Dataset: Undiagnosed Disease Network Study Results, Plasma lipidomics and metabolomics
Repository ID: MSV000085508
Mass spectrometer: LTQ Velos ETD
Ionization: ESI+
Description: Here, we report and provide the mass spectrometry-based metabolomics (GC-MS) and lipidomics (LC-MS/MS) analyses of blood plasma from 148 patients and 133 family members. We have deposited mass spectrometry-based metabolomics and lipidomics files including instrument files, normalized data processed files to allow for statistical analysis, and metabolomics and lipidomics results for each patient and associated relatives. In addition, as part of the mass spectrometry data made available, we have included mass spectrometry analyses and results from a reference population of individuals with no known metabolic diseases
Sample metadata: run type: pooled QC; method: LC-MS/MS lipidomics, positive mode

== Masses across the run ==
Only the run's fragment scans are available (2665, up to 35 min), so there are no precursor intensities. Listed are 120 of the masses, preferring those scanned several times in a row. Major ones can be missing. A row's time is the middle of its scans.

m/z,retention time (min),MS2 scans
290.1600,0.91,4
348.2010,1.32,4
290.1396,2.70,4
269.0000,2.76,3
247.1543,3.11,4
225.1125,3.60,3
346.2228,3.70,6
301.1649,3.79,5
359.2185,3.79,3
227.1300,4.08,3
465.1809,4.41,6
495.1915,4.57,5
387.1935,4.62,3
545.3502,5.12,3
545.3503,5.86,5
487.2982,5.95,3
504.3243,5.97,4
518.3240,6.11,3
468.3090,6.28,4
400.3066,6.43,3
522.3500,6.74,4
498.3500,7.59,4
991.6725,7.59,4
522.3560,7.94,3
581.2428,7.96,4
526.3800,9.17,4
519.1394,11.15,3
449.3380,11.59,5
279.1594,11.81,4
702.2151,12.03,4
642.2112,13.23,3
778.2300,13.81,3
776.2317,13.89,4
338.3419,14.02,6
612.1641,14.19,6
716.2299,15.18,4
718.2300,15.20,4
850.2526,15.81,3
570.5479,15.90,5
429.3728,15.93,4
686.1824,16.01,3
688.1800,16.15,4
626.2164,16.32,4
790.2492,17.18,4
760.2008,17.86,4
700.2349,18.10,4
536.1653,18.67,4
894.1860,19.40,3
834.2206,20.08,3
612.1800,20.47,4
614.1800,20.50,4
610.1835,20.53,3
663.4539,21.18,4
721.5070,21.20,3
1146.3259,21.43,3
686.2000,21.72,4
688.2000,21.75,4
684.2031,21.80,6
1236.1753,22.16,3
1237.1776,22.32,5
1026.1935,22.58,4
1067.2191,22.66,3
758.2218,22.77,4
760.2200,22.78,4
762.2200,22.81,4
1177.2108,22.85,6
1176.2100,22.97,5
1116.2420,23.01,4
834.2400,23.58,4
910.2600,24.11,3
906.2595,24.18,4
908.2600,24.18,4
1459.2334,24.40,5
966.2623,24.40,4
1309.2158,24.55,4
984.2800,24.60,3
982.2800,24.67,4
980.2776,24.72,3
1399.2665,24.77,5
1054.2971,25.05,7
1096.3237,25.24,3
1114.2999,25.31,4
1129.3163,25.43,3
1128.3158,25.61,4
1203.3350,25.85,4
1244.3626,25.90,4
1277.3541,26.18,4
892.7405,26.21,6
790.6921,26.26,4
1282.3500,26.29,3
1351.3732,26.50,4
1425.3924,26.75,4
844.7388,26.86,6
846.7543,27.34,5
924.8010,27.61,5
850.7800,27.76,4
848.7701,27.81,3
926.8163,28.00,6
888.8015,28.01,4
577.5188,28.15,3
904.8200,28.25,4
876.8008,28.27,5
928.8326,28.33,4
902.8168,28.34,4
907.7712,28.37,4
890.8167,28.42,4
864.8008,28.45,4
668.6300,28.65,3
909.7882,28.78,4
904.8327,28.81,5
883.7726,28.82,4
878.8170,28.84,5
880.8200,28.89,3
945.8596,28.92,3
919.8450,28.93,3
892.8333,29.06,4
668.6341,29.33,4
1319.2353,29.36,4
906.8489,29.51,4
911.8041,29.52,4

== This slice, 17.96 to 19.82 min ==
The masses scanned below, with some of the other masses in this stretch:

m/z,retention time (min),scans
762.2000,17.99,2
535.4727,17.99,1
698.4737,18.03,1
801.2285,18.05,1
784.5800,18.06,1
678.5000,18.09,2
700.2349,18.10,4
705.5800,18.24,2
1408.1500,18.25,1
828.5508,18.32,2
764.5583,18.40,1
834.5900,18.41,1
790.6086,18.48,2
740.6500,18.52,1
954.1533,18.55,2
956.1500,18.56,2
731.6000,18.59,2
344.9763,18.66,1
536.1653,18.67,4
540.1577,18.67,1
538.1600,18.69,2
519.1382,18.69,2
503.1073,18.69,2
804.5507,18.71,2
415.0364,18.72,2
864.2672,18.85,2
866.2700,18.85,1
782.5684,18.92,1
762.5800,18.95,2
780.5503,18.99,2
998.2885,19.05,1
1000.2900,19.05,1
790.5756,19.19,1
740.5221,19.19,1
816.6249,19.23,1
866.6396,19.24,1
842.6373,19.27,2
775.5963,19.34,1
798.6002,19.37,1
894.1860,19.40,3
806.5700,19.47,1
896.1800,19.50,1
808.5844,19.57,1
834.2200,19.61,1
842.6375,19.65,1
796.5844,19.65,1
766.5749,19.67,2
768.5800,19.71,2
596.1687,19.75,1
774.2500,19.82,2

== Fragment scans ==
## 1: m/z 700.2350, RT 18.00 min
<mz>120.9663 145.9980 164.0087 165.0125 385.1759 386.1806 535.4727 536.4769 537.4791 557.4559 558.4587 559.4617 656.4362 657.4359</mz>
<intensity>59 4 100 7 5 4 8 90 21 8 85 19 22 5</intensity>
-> Likely siloxane background ion. This scan alone may not settle the call. Estimated probability 0.93.

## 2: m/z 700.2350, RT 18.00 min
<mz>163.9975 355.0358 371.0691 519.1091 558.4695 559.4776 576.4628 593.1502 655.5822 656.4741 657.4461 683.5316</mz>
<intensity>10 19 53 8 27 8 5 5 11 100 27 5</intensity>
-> Likely siloxane background ion. This scan alone may not settle the call. Estimated probability 0.93.

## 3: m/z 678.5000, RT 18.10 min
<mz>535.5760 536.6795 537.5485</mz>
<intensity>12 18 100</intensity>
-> Likely inorganic or metal-containing ion. This scan alone may not settle the call. Estimated probability 0.78.

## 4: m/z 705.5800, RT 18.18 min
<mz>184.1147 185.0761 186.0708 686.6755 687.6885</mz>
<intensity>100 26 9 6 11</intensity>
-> Ion formula probably C40H82O7P+. This scan alone may not settle the call. Some main peaks are unassigned, so the spectrum may be mixed.

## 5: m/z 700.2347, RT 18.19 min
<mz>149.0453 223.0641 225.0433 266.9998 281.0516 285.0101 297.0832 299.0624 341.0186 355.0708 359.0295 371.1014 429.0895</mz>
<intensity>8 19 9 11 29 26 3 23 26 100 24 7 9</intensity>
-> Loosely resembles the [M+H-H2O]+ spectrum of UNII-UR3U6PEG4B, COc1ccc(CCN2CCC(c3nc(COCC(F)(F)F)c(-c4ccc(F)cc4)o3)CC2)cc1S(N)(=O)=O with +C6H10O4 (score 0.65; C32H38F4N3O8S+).

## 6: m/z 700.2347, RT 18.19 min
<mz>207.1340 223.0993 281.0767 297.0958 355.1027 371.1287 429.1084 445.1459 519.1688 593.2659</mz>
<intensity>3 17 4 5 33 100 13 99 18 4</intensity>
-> Likely siloxane background ion. This scan alone may not settle the call. Estimated probability 0.93.

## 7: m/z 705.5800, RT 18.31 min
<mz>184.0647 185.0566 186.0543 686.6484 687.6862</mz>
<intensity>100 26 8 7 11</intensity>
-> Ion formula probably C40H82O7P+. This scan alone may not settle the call. Estimated probability 0.71.
Fragment ions: m/z 185.0566 C5H14O5P+

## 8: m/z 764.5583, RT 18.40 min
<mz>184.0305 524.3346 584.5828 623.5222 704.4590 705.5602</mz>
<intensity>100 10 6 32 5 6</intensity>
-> Ion formula probably C44H79NO7P+. This scan alone may not settle the call. Estimated probability 0.72.
Fragment ions: m/z 705.5602 C43H78O5P+ loss of CHNO2

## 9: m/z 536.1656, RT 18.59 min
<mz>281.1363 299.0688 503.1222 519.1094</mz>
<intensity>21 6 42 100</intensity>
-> Likely siloxane background ion. This scan alone may not settle the call. Estimated probability 0.93.

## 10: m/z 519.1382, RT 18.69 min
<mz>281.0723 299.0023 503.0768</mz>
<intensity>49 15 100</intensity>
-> Likely siloxane background ion. This scan alone may not settle the call. Estimated probability 0.93.

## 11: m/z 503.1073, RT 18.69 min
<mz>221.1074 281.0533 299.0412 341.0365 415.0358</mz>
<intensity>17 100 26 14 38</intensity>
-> Likely siloxane background ion. This scan alone may not settle the call. Estimated probability 0.93.

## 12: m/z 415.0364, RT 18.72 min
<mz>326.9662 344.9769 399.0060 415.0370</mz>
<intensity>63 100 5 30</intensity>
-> Likely inorganic or metal-containing ion. Estimated probability 0.80.

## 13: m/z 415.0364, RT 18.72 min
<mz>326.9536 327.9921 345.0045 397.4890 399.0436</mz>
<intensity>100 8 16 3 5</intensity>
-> Likely inorganic or metal-containing ion. This scan alone may not settle the call. Estimated probability 0.78.

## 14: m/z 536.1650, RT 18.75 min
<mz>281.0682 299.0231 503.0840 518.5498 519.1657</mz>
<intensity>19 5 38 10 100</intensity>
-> Likely siloxane background ion. This scan alone may not settle the call. Estimated probability 0.93.

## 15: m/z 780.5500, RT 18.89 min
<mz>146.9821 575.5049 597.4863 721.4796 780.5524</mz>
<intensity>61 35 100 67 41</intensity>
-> Likely formula C42H80NO8P ([M+Na]+, ion C42H80NNaO8P+). Estimated probability 0.83. Likely class: Glycerophospholipids.
Fragment ions: m/z 146.9821 C2H5NaO4P+ | m/z 575.5049 C37H67O4+ | m/z 721.4796 C39H71NaO8P+ loss of C3H9N | m/z 780.5524 C42H80NNaO8P+ (precursor)

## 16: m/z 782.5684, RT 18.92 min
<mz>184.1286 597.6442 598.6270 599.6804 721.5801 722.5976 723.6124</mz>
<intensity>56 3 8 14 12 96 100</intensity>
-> Ion formula probably C44H81NO8P+. Some main peaks are unassigned, so the spectrum may be mixed.

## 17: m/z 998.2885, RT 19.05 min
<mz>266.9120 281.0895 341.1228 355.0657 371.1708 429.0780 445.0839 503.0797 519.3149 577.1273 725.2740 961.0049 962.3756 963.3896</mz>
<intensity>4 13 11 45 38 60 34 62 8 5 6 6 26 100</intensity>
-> Likely siloxane background ion. This scan alone may not settle the call. Estimated probability 0.93.

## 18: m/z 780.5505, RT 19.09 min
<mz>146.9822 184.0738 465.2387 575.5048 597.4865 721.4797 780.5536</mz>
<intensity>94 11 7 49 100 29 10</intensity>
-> Likely formula C42H80NO8P ([M+Na]+, ion C42H80NNaO8P+). Estimated probability 0.83.
Fragment ions: m/z 146.9822 C2H5NaO4P+ | m/z 465.2387 C23H39NaO6P+ | m/z 721.4797 C39H71NaO8P+ loss of C3H9N | m/z 780.5536 C42H80NNaO8P+ (precursor)

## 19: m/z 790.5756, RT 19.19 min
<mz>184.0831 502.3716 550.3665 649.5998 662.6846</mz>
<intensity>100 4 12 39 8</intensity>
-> Ion formula probably C46H81NO7P+. This scan alone may not settle the call.

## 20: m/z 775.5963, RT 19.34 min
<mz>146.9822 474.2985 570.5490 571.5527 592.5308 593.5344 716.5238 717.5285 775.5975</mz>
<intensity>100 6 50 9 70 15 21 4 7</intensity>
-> Ion formula probably C42H84N2O8P+. This scan alone may not settle the call. Estimated probability 0.80.
Fragment ions: m/z 474.2985 C24H45NO6P+ | m/z 592.5308 C37H70NO4+ | m/z 716.5238 C39H75NO8P+ loss of C3H9N | m/z 775.5975 C42H84N2O8P+ (precursor)

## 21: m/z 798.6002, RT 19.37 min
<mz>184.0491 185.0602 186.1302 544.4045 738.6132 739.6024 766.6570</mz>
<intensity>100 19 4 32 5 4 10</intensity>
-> Ion formula probably C45H85NO8P+. This scan alone may not settle the call. Estimated probability 0.80.
Fragment ions: m/z 185.0602 C12H9O2+ | m/z 739.6024 C44H84O6P+ loss of CHNO2

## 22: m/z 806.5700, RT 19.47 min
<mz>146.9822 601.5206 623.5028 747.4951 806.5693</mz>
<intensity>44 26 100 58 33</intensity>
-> Ion formula probably C44H82NNaO8P+. Estimated probability 0.74. Likely class: Glycerophospholipids.
Fragment ions: m/z 146.9822 C2H5NaO4P+ | m/z 747.4951 C41H73NaO8P+ loss of C3H9N | m/z 806.5693 C44H82NNaO8P+ (precursor)

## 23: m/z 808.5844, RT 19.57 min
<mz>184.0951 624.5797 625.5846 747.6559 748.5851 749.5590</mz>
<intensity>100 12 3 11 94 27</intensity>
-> Ion formula probably C46H83NO8P+.

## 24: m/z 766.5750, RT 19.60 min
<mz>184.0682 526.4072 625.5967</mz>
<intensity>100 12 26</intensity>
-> Ion formula C44H81NO7P+; adduct and structure open. Some main peaks are unassigned, so the spectrum may be mixed.

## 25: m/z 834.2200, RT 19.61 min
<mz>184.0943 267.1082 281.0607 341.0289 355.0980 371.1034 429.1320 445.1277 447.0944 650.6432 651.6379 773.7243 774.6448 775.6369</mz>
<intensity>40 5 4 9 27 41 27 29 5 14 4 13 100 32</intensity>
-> Likely siloxane background ion. This scan alone may not settle the call. Estimated probability 0.93.

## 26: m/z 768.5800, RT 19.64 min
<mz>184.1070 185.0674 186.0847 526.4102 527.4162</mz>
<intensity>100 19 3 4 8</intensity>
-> Ion formula probably C44H81NO7P+. The selected precursor is its M+2 isotope peak.

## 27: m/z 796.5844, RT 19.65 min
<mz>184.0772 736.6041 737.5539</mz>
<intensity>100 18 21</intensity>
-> Ion formula C45H83NO8P+; adduct and structure open.

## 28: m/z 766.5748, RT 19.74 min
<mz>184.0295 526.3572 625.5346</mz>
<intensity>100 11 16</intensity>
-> Ion formula probably C44H81NO7P+. Estimated probability 0.74.
Fragment ions: m/z 184.0295 C8H9O3P+• | m/z 625.5346 C38H74O4P+

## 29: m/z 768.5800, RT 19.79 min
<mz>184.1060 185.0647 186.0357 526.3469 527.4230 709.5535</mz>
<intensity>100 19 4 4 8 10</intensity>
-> Ion formula probably C44H81NO7P+. The selected precursor is its M+2 isotope peak.

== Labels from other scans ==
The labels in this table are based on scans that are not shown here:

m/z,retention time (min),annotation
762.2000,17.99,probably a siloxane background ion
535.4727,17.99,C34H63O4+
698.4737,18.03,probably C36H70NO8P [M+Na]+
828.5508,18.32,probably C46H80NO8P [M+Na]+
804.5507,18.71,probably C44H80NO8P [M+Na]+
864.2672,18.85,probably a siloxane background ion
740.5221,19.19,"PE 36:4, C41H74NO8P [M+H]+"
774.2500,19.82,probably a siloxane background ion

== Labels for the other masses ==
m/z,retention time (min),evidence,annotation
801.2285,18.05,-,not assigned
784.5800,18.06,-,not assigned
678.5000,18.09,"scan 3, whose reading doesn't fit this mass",not assigned
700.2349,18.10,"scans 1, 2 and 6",probably a siloxane background ion
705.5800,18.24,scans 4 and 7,tentatively C40H82O7P+ (the spectrum may be mixed)
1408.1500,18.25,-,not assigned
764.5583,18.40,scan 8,tentatively C44H79NO7P+
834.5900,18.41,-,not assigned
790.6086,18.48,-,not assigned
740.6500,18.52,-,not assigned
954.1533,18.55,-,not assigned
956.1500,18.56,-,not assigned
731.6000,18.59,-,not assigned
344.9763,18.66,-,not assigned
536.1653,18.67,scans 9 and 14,probably a siloxane background ion
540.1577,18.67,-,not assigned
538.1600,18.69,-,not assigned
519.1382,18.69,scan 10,probably a siloxane background ion
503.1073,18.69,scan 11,probably a siloxane background ion
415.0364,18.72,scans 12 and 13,probably an inorganic or metal-containing ion
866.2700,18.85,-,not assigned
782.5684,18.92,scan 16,tentatively C44H81NO8P+ (the spectrum may be mixed)
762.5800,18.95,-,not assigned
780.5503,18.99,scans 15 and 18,probably C42H80NO8P [M+Na]+
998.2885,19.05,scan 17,probably a siloxane background ion
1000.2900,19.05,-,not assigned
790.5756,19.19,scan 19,tentatively C46H81NO7P+
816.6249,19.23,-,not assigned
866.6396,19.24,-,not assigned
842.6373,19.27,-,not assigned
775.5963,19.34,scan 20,tentatively C42H84N2O8P+
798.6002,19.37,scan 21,tentatively C45H85NO8P+
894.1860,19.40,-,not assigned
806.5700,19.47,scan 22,tentatively C44H82NNaO8P+
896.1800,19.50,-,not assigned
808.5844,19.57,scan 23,tentatively C46H83NO8P+
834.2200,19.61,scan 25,probably a siloxane background ion
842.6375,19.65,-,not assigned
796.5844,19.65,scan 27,probably C45H83NO8P+
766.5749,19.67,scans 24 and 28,probably C44H81NO7P+ (the spectrum may be mixed)
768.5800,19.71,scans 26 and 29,perhaps an isotope peak of C44H81NO7P+
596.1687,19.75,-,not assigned